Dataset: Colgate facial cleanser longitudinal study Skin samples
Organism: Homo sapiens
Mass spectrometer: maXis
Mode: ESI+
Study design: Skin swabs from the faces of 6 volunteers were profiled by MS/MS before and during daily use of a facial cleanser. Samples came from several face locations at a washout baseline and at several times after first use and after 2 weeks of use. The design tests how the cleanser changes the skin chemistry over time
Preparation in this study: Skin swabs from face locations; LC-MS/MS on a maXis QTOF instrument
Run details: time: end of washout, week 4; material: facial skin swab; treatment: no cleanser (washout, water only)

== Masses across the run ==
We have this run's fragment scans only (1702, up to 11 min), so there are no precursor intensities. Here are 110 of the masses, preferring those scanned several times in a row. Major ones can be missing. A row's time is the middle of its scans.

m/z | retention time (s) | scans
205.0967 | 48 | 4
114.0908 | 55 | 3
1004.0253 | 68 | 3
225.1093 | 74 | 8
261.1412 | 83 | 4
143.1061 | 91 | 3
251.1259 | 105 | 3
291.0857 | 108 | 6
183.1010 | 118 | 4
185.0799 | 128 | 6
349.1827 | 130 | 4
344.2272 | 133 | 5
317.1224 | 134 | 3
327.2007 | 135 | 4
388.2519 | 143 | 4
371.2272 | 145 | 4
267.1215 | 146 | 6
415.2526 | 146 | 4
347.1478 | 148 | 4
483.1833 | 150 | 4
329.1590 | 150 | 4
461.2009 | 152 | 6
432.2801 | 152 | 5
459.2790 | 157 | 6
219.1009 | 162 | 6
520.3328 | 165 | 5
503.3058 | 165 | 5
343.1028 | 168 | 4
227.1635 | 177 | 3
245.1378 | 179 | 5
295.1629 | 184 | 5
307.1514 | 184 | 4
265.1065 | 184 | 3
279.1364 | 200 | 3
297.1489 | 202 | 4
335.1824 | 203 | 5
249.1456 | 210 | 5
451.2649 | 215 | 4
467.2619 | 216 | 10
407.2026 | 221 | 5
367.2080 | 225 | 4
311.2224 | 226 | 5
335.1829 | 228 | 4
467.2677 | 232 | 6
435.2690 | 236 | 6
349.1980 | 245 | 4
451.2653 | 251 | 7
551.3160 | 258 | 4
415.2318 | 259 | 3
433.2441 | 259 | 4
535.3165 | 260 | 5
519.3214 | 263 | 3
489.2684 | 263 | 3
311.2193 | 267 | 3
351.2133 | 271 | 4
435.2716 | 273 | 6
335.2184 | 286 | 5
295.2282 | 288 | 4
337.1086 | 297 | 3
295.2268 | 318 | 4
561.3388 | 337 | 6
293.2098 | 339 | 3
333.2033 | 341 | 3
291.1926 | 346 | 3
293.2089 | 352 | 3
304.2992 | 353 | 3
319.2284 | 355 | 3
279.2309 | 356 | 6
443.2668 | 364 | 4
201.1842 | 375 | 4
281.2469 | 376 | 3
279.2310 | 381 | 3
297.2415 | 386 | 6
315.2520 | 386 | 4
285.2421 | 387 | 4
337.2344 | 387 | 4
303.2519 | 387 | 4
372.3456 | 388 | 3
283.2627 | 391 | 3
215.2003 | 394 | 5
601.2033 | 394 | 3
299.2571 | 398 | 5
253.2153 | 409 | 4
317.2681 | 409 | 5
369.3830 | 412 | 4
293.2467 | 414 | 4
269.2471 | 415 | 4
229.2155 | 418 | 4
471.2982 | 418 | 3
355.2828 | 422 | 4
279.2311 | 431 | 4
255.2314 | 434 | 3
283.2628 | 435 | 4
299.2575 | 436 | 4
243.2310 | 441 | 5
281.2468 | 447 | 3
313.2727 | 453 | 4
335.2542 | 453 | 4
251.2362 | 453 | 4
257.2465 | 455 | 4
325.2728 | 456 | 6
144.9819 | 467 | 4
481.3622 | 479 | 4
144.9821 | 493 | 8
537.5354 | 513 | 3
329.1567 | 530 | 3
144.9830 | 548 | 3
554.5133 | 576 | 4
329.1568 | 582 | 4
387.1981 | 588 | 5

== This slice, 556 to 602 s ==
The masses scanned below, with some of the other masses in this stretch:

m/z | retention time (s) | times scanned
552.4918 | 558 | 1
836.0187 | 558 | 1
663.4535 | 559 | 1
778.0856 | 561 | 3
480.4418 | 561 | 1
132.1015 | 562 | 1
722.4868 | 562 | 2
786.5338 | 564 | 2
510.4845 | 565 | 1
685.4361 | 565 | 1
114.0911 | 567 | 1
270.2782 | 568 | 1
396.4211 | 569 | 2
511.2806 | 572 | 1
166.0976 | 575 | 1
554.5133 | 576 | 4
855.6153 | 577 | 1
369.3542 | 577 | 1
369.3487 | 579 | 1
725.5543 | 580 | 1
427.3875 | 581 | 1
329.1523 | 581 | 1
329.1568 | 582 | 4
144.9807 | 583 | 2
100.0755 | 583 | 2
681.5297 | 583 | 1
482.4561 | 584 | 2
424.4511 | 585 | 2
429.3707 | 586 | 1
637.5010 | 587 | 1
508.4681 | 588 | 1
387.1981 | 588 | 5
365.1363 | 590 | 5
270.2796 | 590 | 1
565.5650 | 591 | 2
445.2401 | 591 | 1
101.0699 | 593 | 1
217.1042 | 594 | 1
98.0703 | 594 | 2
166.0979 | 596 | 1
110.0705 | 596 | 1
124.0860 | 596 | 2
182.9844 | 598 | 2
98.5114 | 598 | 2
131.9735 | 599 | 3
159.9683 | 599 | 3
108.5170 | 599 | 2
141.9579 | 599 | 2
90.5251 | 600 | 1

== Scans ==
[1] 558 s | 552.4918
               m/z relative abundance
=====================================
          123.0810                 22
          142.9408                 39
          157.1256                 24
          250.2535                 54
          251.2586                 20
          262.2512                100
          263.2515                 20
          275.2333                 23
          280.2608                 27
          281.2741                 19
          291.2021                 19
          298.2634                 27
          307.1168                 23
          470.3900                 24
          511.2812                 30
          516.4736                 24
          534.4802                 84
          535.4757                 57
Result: Neutral losses: H2O to 534.4802, 2 H2O to 516.4736. Fragments with one fitting formula: 123.0810 C8H11O+. No formula scored well. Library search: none.

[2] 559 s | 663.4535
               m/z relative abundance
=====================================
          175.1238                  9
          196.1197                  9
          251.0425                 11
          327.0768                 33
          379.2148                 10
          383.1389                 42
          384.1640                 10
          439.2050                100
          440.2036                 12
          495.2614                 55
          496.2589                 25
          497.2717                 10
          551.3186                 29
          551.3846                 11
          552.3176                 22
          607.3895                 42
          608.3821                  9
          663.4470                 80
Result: C42H64O4P+; most likely C42H63O4P as [M+H]+. No structure assigned.
Ranked candidates for C42H63O4P [M+H]+: Tris(2,4-di-tert-butylphenyl)phosphate, CC(C)(C)c1ccc(OP(=O)(Oc2ccc(C(C)(C)C)cc2C(C)(C)C)Oc2ccc(C(C)(C)C)cc2C(C)(C)C)c(C(C)(C)C)c1: 15%; none of these: 85%
Peaks: 663.4470 C42H64O4P+ precursor; 607.3895 C38H56O4P+ (C4H8 lost); 495.2614 C30H40O4P+; 439.2050 C26H32O4P+; 383.1389 C22H24O4P+; 327.0768 C18H16O4P+

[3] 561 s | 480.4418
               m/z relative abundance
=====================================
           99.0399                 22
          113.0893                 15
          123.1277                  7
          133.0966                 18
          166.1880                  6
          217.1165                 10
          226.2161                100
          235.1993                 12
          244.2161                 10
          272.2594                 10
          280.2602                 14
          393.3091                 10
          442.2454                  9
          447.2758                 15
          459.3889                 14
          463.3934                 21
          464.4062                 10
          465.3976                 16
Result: Ion formula probably C30H58NO3+.

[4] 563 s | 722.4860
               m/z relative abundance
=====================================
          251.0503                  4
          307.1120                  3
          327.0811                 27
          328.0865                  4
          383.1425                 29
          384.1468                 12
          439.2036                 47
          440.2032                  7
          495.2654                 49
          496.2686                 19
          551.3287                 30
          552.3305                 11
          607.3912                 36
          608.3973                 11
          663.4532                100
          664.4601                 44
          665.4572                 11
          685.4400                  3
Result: Ion formula probably C44H69NO5P+.
Peaks: 663.4532 C42H64O4P+ (C2H5NO lost); 607.3912 C38H56O4P+; 551.3287 C34H48O4P+; 495.2654 C30H40O4P+; 439.2036 C26H32O4P+

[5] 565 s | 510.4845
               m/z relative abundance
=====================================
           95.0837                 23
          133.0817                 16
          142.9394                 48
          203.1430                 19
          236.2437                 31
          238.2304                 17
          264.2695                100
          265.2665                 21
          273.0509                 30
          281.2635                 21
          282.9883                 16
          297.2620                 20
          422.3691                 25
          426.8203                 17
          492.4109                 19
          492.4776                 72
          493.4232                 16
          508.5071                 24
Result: A weak lead: Cer 32:1;O2, C32H63NO3, [M+H]+. Some main peaks are unassigned, so the spectrum may be mixed.

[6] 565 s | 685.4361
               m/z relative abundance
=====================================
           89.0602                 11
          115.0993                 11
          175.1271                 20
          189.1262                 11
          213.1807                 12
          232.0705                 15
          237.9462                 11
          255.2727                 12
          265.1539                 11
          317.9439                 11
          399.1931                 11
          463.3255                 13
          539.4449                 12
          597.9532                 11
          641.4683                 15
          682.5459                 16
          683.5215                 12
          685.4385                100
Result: Ion formula probably C42H63NaO4P+. Another ion of the same compound would help confirm this.

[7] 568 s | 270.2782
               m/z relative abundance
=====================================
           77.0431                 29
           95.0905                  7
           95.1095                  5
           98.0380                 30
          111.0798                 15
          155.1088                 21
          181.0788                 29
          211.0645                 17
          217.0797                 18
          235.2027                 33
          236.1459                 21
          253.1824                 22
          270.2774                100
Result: Ion formula probably C17H36NO+. A better scan would help confirm this. Some main peaks are unassigned, so the spectrum may be mixed.

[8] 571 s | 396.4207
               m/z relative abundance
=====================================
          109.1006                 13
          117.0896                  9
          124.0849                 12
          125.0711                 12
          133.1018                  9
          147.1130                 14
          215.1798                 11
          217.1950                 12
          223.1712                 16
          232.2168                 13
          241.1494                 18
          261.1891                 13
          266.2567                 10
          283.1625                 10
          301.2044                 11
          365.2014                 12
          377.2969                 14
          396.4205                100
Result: Ion formula probably C26H54NO+. A better scan would help confirm this.

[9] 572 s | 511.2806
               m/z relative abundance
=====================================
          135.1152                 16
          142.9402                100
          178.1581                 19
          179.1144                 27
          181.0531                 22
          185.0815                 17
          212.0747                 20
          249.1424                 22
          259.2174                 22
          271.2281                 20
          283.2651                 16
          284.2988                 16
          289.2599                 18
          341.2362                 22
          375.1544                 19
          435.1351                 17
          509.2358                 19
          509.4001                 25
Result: Ion formula probably C34H39O4+. Possibly formed in the source. Some main peaks are unassigned, so the spectrum may be mixed.

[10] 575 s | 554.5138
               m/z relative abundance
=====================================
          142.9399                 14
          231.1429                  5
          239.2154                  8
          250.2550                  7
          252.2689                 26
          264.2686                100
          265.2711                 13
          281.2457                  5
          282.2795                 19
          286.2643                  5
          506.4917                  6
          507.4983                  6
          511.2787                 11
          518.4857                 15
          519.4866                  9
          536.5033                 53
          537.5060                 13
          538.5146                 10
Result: Likely the lipid Cer 34:1;O3 (C34H67NO4, [M+H]+).
Peaks: 536.5033 C34H66NO3+ (H2O lost); 506.4917 C33H64NO2+ (CH4O2 lost); 282.2795 C18H36NO+; 281.2457 C18H33O2+; 264.2686 C18H34N+; 252.2689 C17H34N+

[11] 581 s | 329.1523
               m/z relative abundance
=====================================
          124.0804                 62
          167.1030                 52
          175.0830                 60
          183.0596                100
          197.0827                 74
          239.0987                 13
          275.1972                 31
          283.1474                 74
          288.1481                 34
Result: Neutral losses: CH2O2 to 283.1474. Tentative formulas, best first: C15H25N2O4S+, score 0.40. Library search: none.

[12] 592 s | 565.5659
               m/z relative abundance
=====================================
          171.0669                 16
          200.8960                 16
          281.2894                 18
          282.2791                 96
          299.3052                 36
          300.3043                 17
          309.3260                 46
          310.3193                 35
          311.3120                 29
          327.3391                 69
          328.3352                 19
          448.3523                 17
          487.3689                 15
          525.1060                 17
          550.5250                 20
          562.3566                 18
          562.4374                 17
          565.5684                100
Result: The ion is C36H73N2O2+. A better scan would help confirm this.

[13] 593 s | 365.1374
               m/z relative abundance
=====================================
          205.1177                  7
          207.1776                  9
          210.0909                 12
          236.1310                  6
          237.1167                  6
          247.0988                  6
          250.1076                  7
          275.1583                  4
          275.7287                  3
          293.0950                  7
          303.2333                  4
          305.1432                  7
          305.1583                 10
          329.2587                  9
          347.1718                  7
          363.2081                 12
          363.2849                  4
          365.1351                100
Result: Ion formula probably C20H22NaO5+. Another ion of the same compound would help confirm this.

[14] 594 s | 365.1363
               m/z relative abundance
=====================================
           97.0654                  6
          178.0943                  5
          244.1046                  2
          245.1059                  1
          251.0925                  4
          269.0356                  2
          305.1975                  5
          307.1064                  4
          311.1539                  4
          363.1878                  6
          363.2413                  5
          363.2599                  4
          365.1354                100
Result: Ion formula probably C20H22NaO5+. Another ion of the same compound would help confirm this.

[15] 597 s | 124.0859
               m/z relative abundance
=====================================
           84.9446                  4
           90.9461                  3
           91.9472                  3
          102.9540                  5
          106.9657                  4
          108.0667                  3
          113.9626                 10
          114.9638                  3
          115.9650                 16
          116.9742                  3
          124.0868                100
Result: Ion formula probably C6H10N3+. A better scan would help confirm this.

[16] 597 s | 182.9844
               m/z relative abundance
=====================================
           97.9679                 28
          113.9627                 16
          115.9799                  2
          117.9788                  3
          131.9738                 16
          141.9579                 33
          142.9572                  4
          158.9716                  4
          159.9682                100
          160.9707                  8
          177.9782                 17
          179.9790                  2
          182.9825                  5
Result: Reads as inorganic or metal-containing ion.

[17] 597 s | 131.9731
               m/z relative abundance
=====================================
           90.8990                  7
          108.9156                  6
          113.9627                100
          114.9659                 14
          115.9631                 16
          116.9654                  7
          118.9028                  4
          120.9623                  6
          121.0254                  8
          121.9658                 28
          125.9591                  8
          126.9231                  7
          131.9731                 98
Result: Probably not a sample metabolite as such: iron adduct ion, FeC2H6NO2+. A better scan would help confirm this.

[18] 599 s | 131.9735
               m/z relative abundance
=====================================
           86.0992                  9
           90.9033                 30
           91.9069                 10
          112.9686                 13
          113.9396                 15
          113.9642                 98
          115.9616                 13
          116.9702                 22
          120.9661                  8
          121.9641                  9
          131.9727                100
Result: Reads as inorganic or metal-containing ion.

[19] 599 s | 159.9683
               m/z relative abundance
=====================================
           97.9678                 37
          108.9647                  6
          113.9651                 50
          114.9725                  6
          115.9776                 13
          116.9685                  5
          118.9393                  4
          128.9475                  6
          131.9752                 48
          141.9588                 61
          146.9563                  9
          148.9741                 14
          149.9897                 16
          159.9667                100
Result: Reads as inorganic or metal-containing ion.

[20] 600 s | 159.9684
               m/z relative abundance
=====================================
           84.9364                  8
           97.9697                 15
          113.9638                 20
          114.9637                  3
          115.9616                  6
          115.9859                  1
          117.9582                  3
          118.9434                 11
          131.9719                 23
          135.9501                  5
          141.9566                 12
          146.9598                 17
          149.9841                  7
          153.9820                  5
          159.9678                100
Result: Neutral losses: C2H2O to 117.9582, CH2O2 to 113.9638, C2H5NO2 to 84.9364. No formula scored well. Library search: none.

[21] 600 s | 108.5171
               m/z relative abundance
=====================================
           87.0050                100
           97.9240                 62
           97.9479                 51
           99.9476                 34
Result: Reads as inorganic or metal-containing ion. A better scan would help confirm this.

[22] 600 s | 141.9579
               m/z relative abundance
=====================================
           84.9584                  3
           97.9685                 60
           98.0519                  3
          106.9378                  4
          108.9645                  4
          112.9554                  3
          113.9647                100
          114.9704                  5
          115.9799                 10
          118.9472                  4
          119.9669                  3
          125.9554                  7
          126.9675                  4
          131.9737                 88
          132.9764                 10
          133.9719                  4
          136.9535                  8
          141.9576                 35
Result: Reads as inorganic or metal-containing ion.

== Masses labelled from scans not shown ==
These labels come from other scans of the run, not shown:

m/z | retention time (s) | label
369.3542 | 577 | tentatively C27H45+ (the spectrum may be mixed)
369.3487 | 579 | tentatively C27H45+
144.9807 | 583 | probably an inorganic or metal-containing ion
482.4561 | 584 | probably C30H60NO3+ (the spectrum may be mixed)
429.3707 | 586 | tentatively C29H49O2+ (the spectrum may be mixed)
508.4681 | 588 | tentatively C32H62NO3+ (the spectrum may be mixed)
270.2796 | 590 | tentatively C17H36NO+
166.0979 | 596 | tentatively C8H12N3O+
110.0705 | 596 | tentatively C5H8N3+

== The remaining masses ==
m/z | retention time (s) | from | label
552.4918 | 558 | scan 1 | unlabelled
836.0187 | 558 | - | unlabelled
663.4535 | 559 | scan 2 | probably C42H63O4P [M+H]+
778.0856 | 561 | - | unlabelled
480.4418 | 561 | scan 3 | tentatively C30H58NO3+
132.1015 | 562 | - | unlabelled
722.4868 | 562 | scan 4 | tentatively C44H69NO5P+
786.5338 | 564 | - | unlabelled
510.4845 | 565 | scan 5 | tentatively Cer 32:1;O2, C32H63NO3 [M+H]+ (the spectrum may be mixed)
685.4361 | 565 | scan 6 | tentatively C42H63NaO4P+
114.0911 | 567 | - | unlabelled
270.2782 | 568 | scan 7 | tentatively C17H36NO+ (the spectrum may be mixed)
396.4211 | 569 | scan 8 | tentatively C26H54NO+
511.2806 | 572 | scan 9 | tentatively C34H39O4+ (the spectrum may be mixed)
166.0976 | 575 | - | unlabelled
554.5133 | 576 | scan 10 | likely Cer 34:1;O3, C34H67NO4 [M+H]+
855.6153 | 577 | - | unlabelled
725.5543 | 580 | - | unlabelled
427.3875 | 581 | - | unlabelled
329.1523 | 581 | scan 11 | unlabelled
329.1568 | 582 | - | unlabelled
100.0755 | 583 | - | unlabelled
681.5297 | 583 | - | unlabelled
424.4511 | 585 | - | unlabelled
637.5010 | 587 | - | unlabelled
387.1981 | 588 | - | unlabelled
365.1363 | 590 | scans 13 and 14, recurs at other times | tentatively C20H22NaO5+ (perhaps background, or a peak's tail)
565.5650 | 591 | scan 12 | probably C36H73N2O2+
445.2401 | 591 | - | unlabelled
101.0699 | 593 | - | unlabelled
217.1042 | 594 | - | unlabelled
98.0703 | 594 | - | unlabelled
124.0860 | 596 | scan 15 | tentatively C6H10N3+
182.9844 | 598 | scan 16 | probably an inorganic or metal-containing ion
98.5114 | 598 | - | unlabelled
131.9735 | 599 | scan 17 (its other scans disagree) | probably an iron adduct ion
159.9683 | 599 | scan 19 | probably an inorganic or metal-containing ion
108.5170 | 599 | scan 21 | probably an inorganic or metal-containing ion
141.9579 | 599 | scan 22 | probably an inorganic or metal-containing ion
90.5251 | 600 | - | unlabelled